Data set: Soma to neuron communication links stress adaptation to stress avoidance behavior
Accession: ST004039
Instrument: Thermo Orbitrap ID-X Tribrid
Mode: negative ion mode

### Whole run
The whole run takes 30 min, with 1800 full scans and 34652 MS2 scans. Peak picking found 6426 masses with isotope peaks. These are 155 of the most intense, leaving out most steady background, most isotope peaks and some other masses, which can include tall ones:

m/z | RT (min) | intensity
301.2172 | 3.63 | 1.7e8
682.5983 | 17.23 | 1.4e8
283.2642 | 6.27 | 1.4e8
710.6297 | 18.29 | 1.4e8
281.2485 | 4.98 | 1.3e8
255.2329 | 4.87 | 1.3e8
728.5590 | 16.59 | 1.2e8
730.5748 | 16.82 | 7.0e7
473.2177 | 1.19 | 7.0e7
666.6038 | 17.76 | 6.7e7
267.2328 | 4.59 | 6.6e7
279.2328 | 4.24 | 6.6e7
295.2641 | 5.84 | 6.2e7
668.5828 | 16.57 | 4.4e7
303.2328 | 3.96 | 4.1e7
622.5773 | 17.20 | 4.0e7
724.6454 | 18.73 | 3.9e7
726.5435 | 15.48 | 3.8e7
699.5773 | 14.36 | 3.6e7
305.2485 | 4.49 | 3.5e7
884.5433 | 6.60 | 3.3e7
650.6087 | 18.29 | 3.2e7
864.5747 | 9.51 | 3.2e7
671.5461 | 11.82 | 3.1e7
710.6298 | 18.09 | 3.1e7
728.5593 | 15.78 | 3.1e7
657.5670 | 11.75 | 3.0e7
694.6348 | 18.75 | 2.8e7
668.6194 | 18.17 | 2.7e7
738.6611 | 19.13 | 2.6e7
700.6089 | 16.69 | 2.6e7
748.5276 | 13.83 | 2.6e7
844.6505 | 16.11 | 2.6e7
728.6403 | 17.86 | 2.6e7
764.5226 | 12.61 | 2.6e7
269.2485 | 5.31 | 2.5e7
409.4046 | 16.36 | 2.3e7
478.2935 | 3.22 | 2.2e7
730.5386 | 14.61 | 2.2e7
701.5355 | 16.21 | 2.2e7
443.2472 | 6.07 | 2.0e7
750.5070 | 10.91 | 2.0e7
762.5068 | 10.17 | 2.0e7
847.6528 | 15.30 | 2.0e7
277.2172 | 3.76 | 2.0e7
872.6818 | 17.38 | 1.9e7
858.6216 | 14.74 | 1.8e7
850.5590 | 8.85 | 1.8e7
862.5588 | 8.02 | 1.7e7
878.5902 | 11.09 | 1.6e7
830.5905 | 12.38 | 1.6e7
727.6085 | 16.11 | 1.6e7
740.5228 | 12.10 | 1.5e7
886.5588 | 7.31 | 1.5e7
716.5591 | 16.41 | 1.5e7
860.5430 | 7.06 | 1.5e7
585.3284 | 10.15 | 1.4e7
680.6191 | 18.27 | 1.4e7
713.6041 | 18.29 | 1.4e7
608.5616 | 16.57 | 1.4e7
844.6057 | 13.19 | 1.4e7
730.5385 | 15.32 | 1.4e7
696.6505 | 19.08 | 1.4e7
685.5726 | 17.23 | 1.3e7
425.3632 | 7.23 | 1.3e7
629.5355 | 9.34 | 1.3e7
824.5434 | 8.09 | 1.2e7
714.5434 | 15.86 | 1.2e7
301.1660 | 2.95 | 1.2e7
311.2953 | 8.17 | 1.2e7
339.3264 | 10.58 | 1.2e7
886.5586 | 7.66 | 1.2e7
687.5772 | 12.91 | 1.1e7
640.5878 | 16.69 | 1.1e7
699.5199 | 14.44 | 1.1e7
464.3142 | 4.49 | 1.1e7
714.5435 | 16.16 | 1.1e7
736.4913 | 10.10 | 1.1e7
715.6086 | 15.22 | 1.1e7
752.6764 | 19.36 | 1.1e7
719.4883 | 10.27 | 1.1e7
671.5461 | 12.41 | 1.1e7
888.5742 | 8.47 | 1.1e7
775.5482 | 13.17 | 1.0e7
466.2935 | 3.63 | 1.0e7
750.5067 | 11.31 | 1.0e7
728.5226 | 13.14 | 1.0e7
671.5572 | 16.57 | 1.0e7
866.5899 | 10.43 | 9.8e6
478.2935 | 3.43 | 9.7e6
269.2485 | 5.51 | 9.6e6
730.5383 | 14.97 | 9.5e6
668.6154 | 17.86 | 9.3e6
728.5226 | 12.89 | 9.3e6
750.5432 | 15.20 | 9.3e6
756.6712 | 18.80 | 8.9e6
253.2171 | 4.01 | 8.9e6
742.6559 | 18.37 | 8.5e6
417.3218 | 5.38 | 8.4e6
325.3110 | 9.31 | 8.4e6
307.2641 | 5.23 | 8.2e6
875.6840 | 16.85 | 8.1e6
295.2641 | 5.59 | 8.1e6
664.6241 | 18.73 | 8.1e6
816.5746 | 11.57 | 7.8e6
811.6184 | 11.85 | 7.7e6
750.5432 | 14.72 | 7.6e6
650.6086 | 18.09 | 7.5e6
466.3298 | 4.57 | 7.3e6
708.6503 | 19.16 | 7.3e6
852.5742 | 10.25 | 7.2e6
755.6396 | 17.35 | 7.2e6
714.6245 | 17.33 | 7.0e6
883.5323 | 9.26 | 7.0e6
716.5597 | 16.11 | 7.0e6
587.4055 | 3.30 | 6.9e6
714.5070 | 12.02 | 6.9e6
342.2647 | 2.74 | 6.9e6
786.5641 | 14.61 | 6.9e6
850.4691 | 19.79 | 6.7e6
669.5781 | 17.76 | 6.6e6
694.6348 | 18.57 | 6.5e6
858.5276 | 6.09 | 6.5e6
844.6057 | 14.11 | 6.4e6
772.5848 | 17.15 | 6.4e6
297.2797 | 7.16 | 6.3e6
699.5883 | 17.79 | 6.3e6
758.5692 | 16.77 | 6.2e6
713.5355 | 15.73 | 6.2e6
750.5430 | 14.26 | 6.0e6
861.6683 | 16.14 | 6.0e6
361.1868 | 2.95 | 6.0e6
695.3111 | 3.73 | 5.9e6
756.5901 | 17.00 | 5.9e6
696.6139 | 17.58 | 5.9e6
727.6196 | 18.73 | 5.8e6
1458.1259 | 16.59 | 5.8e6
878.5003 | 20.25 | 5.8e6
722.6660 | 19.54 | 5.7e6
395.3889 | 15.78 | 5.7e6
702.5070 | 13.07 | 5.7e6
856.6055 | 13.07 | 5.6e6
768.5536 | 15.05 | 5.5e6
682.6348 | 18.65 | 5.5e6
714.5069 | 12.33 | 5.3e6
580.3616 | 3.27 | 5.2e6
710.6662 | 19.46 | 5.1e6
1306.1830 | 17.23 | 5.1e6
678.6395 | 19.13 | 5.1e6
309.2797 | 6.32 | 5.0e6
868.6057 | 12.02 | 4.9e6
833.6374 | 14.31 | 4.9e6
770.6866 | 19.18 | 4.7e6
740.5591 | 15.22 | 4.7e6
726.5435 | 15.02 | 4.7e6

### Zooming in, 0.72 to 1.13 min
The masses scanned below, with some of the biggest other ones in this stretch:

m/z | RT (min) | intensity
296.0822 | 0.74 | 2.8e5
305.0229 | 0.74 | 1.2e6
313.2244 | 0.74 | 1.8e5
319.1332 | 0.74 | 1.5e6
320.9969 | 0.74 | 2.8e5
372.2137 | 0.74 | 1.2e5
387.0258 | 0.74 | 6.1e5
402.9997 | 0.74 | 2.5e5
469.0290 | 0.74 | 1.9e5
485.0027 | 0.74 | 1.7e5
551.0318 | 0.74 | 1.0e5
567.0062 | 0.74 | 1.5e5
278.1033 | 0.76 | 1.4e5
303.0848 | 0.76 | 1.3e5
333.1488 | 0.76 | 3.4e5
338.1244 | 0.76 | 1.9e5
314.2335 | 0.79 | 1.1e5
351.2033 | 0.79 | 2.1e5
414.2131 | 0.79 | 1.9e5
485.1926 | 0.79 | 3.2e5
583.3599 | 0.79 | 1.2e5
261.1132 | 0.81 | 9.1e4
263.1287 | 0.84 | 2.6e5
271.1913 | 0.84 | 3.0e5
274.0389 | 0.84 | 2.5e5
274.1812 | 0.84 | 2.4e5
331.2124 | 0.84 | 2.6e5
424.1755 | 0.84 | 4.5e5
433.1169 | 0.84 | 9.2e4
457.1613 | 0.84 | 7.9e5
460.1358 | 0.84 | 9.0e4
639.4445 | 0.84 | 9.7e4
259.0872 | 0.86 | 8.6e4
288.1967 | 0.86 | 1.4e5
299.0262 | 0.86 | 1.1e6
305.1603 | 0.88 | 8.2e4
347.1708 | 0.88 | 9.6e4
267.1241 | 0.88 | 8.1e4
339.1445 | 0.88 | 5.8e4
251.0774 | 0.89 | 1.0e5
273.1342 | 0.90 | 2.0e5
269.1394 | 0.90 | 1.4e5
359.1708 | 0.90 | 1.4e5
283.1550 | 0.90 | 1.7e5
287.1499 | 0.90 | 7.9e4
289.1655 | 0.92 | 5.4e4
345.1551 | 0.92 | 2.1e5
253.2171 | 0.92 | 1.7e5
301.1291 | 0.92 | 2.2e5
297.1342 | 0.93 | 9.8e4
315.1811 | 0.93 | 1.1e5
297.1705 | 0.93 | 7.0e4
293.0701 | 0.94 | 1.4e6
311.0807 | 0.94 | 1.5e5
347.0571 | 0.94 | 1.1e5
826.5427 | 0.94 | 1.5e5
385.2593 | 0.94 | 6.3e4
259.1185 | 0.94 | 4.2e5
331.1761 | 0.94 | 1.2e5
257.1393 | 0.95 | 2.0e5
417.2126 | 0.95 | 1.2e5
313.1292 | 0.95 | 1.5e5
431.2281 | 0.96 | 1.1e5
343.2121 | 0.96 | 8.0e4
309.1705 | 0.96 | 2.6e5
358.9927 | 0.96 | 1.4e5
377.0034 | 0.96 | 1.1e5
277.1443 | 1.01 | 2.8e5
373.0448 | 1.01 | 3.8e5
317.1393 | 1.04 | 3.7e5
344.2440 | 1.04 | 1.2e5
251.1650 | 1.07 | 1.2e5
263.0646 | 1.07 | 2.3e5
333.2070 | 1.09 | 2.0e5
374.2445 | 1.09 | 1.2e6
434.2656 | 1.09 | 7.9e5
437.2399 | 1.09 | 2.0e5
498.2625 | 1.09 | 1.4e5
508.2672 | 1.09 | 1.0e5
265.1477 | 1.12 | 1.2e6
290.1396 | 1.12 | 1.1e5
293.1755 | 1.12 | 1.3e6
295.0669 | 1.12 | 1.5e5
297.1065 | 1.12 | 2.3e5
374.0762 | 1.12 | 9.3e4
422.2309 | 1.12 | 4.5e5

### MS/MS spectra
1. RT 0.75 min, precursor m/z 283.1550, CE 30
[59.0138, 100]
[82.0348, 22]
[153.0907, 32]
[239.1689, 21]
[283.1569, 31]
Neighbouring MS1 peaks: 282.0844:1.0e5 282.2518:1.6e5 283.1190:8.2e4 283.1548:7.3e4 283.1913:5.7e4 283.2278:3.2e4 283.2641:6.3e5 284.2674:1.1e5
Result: Ion formula probably C15H23O5-. The spectrum may be mixed.
Annotated peaks: 59.0138 C2H3O2-; 283.1569 precursor

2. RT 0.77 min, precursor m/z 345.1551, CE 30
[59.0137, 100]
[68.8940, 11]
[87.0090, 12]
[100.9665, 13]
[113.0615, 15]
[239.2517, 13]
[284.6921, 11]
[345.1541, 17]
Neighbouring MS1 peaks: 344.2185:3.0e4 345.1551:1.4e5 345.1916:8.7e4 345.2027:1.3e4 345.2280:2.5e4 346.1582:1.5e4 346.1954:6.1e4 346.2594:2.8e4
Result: Ion formula C16H25O8-; adduct and structure open.
Annotated peaks: 59.0137 C2H3O2-; 87.0090 C3H3O3-; 113.0615 C6H9O2-; 345.1541 precursor

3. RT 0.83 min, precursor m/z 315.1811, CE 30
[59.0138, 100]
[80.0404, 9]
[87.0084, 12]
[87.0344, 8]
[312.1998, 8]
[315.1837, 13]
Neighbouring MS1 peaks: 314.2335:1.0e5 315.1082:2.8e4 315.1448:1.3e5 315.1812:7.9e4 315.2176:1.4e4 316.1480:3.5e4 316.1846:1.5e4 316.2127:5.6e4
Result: Ion formula C16H27O6-; adduct and structure open.
Annotated peaks: 59.0138 C2H3O2-; 87.0084 C3H3O3-; 315.1837 precursor

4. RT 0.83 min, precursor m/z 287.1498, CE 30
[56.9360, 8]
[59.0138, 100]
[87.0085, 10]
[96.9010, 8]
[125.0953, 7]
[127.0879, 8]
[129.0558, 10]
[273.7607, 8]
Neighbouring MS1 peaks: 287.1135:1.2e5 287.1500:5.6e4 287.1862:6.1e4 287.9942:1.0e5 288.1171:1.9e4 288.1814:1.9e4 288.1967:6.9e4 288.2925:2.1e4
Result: Ion formula C14H23O6-; adduct and structure open.
Annotated peaks: 59.0138 C2H3O2-; 87.0085 C3H3O3-; 129.0558 C6H9O3-

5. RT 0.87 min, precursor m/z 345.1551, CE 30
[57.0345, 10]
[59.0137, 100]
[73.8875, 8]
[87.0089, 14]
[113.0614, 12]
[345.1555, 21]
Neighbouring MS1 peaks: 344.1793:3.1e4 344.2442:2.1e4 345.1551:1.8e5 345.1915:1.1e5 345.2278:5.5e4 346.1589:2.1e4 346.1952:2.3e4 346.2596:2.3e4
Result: Ion formula C16H25O8-; adduct and structure open.
Annotated peaks: 57.0345 C3H5O-; 59.0137 C2H3O2-; 87.0089 C3H3O3-; 113.0614 C6H9O2-; 345.1555 precursor

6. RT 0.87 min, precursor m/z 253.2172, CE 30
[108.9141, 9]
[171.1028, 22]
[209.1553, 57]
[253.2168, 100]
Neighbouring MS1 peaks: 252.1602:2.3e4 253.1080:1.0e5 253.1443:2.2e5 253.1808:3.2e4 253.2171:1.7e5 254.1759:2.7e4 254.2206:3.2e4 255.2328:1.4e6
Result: Likely formula C16H30O2 ([M-H]-, ion C16H29O2-). The spectrum may be mixed.
Annotated peaks: 209.1553 C13H21O2- (C3H8 lost); 253.2168 precursor

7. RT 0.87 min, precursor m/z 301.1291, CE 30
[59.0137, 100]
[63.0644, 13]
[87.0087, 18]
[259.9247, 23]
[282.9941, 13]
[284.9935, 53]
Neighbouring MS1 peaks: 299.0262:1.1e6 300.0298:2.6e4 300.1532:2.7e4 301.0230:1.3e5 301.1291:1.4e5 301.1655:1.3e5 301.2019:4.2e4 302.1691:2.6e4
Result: Ion formula probably C14H21O7-. A better scan would help confirm this. The spectrum may be mixed.
Annotated peaks: 59.0137 C2H3O2-; 87.0087 C3H3O3-

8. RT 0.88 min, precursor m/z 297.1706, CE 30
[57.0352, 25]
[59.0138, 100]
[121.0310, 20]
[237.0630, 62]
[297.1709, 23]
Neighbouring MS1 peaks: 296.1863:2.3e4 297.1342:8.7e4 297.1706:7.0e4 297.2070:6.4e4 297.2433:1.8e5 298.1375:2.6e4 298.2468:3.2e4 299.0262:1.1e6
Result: Ion formula C16H25O5-; adduct and structure open. A better scan would help confirm this. The spectrum may be mixed.
Annotated peaks: 57.0352 C3H5O-; 59.0138 C2H3O2-; 297.1709 precursor

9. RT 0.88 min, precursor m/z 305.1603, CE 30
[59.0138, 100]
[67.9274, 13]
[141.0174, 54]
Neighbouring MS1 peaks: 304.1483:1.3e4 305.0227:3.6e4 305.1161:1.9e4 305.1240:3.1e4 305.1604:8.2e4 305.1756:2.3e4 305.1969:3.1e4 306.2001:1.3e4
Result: Ion formula C14H25O7-; adduct and structure open. A better scan would help confirm this. The spectrum may be mixed.
Annotated peaks: 59.0138 C2H3O2-

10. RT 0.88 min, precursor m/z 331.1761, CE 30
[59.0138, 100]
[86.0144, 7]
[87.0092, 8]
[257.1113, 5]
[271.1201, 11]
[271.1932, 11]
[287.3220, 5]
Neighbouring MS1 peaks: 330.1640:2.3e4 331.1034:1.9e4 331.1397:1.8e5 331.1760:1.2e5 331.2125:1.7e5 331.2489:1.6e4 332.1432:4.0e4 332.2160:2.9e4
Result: Ion formula probably C16H27O7-. A better scan would help confirm this. The spectrum may be mixed.
Annotated peaks: 59.0138 C2H3O2-; 87.0092 C3H3O3-

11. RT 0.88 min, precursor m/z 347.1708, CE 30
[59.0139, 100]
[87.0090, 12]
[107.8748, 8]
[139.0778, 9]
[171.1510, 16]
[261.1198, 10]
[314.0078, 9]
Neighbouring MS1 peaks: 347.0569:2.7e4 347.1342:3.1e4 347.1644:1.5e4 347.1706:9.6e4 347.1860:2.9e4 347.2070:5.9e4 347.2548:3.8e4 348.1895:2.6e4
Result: Ion formula probably C16H27O8-. The spectrum may be mixed.
Annotated peaks: 59.0139 C2H3O2-; 87.0090 C3H3O3-

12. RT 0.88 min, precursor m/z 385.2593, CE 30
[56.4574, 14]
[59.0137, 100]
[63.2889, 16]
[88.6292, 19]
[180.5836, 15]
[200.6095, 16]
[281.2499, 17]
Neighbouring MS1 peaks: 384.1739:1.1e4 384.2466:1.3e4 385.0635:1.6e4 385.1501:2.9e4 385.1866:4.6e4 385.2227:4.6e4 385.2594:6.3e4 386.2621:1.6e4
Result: Ion formula C21H37O6-; adduct and structure open. A better scan would help confirm this. The spectrum may be mixed.
Annotated peaks: 59.0137 C2H3O2-

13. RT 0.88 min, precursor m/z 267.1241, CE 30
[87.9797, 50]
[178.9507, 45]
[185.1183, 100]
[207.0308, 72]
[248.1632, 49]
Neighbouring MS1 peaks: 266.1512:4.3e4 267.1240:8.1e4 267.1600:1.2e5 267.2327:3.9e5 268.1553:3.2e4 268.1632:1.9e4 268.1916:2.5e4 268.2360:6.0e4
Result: Ion formula probably C14H19O5-. A better scan would help confirm this. The spectrum may be mixed.

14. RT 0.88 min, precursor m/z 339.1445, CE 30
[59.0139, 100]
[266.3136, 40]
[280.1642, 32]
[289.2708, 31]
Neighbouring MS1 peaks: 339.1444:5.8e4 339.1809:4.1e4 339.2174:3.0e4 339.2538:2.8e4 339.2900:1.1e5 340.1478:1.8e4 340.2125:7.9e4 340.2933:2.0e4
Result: Ion formula probably C17H23O7-. The spectrum may be mixed.

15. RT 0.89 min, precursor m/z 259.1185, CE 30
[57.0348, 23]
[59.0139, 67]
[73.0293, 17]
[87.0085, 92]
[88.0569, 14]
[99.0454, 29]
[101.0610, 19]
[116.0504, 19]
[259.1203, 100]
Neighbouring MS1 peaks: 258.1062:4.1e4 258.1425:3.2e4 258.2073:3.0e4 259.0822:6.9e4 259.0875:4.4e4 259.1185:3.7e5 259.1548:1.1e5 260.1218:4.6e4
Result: Formula candidates: C12H19O6- 0.88. The first would be C12H20O6 as [M-H]-. Assuming C12H19O6-: peaks explained: 101.0610 C5H9O2-, 99.0454 C5H7O2-, 87.0085 C3H3O3-, 73.0293 C3H5O2-, 59.0139 C2H3O2-, 57.0348 C3H5O-.

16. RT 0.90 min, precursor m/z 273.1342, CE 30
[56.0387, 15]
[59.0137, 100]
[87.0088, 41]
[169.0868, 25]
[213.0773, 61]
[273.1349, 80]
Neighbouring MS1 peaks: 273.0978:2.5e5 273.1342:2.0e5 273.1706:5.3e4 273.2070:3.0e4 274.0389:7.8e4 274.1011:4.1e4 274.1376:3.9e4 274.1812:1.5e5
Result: Ion formula C13H21O6-; adduct and structure open.
Annotated peaks: 59.0137 C2H3O2-; 87.0088 C3H3O3-; 169.0868 C9H13O3-; 213.0773 C10H13O5- (C3H8O lost); 273.1349 precursor

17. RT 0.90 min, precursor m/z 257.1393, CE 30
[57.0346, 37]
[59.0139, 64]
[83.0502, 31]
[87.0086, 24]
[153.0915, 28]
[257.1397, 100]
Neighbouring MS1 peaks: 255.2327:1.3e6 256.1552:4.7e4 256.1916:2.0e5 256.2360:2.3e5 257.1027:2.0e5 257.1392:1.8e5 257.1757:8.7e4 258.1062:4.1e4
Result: Likely formula C13H22O5 ([M-H]-, ion C13H21O5-). The spectrum may be mixed.
Annotated peaks: 57.0346 C3H5O-; 59.0139 C2H3O2-; 83.0502 C5H7O-; 87.0086 C3H3O3-; 153.0915 C9H13O2-; 257.1397 precursor

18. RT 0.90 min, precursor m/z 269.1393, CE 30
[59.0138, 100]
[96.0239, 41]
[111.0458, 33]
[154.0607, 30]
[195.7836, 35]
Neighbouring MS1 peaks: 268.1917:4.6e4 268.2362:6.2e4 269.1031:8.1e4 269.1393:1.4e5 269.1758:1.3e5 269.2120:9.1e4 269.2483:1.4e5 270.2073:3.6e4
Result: Ion formula probably C14H21O5-. A better scan would help confirm this. The spectrum may be mixed.
Annotated peaks: 59.0138 C2H3O2-; 111.0458 C6H7O2-

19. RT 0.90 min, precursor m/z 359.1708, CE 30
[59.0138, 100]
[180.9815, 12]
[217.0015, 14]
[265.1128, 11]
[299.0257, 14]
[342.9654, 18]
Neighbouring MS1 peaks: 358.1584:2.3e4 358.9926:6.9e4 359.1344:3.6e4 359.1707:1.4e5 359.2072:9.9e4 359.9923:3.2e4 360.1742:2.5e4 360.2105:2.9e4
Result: Ion formula C17H27O8-; adduct and structure open. A better scan would help confirm this. The spectrum may be mixed.
Annotated peaks: 59.0138 C2H3O2-

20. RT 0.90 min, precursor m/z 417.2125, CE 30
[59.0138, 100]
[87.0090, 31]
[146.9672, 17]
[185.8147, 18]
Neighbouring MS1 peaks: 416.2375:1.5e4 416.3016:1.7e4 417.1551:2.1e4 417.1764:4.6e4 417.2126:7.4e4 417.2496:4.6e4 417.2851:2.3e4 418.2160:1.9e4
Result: Ion formula C20H33O9-; adduct and structure open. A better scan would help confirm this. The spectrum may be mixed.
Annotated peaks: 59.0138 C2H3O2-; 87.0090 C3H3O3-

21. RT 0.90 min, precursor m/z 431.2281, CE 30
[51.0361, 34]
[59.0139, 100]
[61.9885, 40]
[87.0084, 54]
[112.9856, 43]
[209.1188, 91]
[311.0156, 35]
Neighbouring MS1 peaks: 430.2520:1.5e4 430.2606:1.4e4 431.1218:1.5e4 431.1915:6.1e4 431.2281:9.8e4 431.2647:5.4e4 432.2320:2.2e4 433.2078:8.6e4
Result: Ion formula probably C21H35O9-. A better scan would help confirm this. The spectrum may be mixed.
Annotated peaks: 59.0139 C2H3O2-; 87.0084 C3H3O3-; 209.1188 C12H17O3-

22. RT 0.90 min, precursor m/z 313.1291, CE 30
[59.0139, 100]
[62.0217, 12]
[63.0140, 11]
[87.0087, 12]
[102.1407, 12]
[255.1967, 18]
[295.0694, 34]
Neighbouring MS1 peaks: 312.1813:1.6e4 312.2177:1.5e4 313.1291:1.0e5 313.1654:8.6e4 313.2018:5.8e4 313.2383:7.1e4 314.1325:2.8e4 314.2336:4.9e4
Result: Ion formula probably C15H21O7-. A better scan would help confirm this. The spectrum may be mixed.
Annotated peaks: 59.0139 C2H3O2-; 87.0087 C3H3O3-

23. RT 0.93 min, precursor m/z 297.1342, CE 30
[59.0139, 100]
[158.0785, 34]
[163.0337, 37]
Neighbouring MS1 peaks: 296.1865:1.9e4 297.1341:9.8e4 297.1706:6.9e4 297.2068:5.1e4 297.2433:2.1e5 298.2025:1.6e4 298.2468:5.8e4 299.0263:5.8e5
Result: Ion formula C15H21O6-; adduct and structure open. A better scan would help confirm this. The spectrum may be mixed.
Annotated peaks: 59.0139 C2H3O2-

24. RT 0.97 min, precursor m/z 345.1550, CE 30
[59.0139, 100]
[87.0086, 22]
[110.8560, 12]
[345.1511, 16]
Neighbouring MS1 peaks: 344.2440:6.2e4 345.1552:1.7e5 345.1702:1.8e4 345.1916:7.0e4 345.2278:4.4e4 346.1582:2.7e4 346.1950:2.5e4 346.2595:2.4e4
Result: Ion formula C16H25O8-; adduct and structure open.
Annotated peaks: 59.0139 C2H3O2-; 87.0086 C3H3O3-

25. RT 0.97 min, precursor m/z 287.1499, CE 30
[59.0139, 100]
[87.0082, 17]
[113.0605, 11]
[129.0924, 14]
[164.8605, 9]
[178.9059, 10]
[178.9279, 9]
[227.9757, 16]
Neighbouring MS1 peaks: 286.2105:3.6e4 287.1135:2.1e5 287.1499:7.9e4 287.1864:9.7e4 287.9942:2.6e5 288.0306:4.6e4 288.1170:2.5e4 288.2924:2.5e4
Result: Ion formula C14H23O6-; adduct and structure open.
Annotated peaks: 59.0139 C2H3O2-; 87.0082 C3H3O3-; 113.0605 C6H9O2-; 129.0924 C7H13O2-

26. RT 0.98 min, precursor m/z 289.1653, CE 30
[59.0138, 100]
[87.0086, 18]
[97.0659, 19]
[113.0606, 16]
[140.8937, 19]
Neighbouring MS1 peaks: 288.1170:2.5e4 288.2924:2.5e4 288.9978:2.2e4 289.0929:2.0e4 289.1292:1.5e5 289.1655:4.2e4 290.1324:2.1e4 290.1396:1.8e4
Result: Ion formula C14H25O6-; adduct and structure open.
Annotated peaks: 59.0138 C2H3O2-; 87.0086 C3H3O3-; 97.0659 C6H9O-; 113.0606 C6H9O2-

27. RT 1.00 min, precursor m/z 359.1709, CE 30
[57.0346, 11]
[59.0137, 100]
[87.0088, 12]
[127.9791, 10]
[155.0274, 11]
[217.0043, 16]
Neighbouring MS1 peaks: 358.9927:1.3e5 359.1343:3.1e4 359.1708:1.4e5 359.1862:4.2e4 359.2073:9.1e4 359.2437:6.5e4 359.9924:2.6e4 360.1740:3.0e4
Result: Ion formula C17H27O8-; adduct and structure open.
Annotated peaks: 57.0346 C3H5O-; 59.0137 C2H3O2-; 87.0088 C3H3O3-

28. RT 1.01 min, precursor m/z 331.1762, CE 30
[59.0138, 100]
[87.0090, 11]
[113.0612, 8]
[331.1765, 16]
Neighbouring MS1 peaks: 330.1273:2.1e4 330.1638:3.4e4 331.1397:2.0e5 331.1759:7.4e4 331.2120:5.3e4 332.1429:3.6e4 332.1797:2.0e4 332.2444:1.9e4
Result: Ion formula C16H27O7-; adduct and structure open.
Annotated peaks: 59.0138 C2H3O2-; 87.0090 C3H3O3-; 113.0612 C6H9O2-; 331.1765 precursor

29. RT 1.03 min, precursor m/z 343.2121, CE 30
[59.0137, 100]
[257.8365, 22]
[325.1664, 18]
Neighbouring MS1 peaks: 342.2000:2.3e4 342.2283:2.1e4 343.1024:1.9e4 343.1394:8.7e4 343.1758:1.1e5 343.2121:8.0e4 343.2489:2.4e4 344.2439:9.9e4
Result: Ion formula C18H31O6-; adduct and structure open.
Annotated peaks: 59.0137 C2H3O2-

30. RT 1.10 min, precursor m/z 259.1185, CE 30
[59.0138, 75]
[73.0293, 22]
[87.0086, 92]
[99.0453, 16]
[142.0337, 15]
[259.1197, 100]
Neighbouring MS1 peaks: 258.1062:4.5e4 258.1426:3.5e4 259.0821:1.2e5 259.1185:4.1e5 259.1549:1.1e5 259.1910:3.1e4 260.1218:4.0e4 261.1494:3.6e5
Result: Ion formula C12H19O6-; adduct and structure open.
Annotated peaks: 59.0138 C2H3O2-; 73.0293 C3H5O2-; 87.0086 C3H3O3-; 99.0453 C5H7O2-; 259.1197 precursor

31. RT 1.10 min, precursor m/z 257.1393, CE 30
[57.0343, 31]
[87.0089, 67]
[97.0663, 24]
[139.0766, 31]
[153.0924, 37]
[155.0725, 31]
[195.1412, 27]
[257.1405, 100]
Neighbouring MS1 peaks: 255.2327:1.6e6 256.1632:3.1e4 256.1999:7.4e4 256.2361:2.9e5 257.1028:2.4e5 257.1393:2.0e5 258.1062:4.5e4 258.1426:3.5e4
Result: Ion formula C13H21O5-; adduct and structure open.
Annotated peaks: 57.0343 C3H5O-; 87.0089 C3H3O3-; 97.0663 C6H9O-; 139.0766 C8H11O2-; 153.0924 C9H13O2-; 257.1405 precursor

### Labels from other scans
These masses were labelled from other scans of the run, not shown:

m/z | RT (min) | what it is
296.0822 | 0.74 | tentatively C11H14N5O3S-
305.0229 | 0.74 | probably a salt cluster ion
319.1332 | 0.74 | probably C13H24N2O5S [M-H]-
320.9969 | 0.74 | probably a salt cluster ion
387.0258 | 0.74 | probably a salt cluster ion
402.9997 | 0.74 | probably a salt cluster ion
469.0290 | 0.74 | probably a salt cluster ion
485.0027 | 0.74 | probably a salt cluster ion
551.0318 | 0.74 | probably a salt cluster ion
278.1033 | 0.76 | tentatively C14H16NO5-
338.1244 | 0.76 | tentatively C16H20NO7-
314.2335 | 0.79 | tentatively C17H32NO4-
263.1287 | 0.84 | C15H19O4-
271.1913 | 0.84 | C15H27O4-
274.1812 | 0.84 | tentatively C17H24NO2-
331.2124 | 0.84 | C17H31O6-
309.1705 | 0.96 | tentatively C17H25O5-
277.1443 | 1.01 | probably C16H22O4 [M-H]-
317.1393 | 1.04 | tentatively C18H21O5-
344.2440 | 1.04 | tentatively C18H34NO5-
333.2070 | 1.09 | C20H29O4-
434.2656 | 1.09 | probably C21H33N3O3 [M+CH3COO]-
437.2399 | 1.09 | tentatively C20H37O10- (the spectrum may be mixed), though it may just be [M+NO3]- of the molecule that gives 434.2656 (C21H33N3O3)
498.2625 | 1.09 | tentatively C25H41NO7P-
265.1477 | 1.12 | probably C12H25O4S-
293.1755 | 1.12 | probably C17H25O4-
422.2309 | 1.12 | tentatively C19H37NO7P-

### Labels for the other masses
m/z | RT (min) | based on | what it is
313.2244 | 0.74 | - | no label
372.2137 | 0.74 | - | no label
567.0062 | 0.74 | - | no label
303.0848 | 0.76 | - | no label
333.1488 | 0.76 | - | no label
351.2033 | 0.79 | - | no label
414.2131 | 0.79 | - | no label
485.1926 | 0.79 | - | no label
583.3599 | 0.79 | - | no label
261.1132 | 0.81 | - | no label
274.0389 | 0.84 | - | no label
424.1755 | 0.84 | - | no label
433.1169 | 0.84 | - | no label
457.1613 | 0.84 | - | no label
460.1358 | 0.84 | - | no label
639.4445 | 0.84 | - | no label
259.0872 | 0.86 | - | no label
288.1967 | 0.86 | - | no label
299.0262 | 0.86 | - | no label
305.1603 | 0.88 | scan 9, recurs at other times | probably C14H25O7- (the spectrum may be mixed) (perhaps background, or a peak's tail)
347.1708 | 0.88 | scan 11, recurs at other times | tentatively C16H27O8- (the spectrum may be mixed) (perhaps background, or a peak's tail)
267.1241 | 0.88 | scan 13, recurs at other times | tentatively C14H19O5- (the spectrum may be mixed) (perhaps background, or a peak's tail)
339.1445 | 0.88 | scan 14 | tentatively C17H23O7- (the spectrum may be mixed)
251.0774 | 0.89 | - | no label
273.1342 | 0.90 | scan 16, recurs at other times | C13H21O6- (perhaps background, or a peak's tail)
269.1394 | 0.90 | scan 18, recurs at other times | tentatively C14H21O5- (the spectrum may be mixed) (perhaps background, or a peak's tail)
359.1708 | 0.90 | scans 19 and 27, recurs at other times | probably C17H27O8- (the spectrum may be mixed) (perhaps background, or a peak's tail)
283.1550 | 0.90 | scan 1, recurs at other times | tentatively C15H23O5- (the spectrum may be mixed) (perhaps background, or a peak's tail)
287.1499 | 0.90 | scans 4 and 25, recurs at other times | C14H23O6- (perhaps background, or a peak's tail)
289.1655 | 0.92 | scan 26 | C14H25O6-
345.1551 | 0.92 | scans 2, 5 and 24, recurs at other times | C16H25O8- (perhaps background, or a peak's tail)
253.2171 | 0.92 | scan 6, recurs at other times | probably C16H30O2 [M-H]- (the spectrum may be mixed) (perhaps background, or a peak's tail)
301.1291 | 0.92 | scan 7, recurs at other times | tentatively C14H21O7- (the spectrum may be mixed) (perhaps background, or a peak's tail)
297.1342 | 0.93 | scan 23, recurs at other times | probably C15H21O6- (the spectrum may be mixed) (perhaps background, or a peak's tail)
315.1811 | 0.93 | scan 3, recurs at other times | C16H27O6- (perhaps background, or a peak's tail)
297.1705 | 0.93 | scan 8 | probably C16H25O5- (the spectrum may be mixed)
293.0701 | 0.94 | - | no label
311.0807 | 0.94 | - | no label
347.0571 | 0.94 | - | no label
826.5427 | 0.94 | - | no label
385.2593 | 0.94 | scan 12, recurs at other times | probably C21H37O6- (the spectrum may be mixed) (perhaps background, or a peak's tail)
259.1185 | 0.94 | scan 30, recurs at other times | C12H19O6- (perhaps background, or a peak's tail)
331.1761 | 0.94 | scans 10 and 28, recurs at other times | tentatively C16H27O7- (the spectrum may be mixed) (perhaps background, or a peak's tail)
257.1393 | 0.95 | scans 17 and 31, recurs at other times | probably C13H22O5 [M-H]- (the spectrum may be mixed) (perhaps background, or a peak's tail)
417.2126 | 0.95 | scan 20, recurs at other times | probably C20H33O9- (the spectrum may be mixed) (perhaps background, or a peak's tail)
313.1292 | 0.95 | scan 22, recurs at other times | tentatively C15H21O7- (the spectrum may be mixed) (perhaps background, or a peak's tail)
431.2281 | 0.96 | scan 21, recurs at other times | tentatively C21H35O9- (the spectrum may be mixed) (perhaps background, or a peak's tail)
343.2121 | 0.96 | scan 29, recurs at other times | C18H31O6- (perhaps background, or a peak's tail)
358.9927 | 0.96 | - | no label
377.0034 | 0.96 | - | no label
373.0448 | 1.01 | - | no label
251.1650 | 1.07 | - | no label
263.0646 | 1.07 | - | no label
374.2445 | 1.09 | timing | probably [M-H]- of the molecule that gives 434.2656 (C21H33N3O3)
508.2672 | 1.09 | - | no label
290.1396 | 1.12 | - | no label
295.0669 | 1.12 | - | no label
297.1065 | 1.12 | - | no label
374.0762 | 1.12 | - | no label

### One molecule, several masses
- At 1.09 min, 2 masses probably come from one molecule, C21H33N3O3: 434.2656 [M+CH3COO]- and 374.2445 [M-H]-.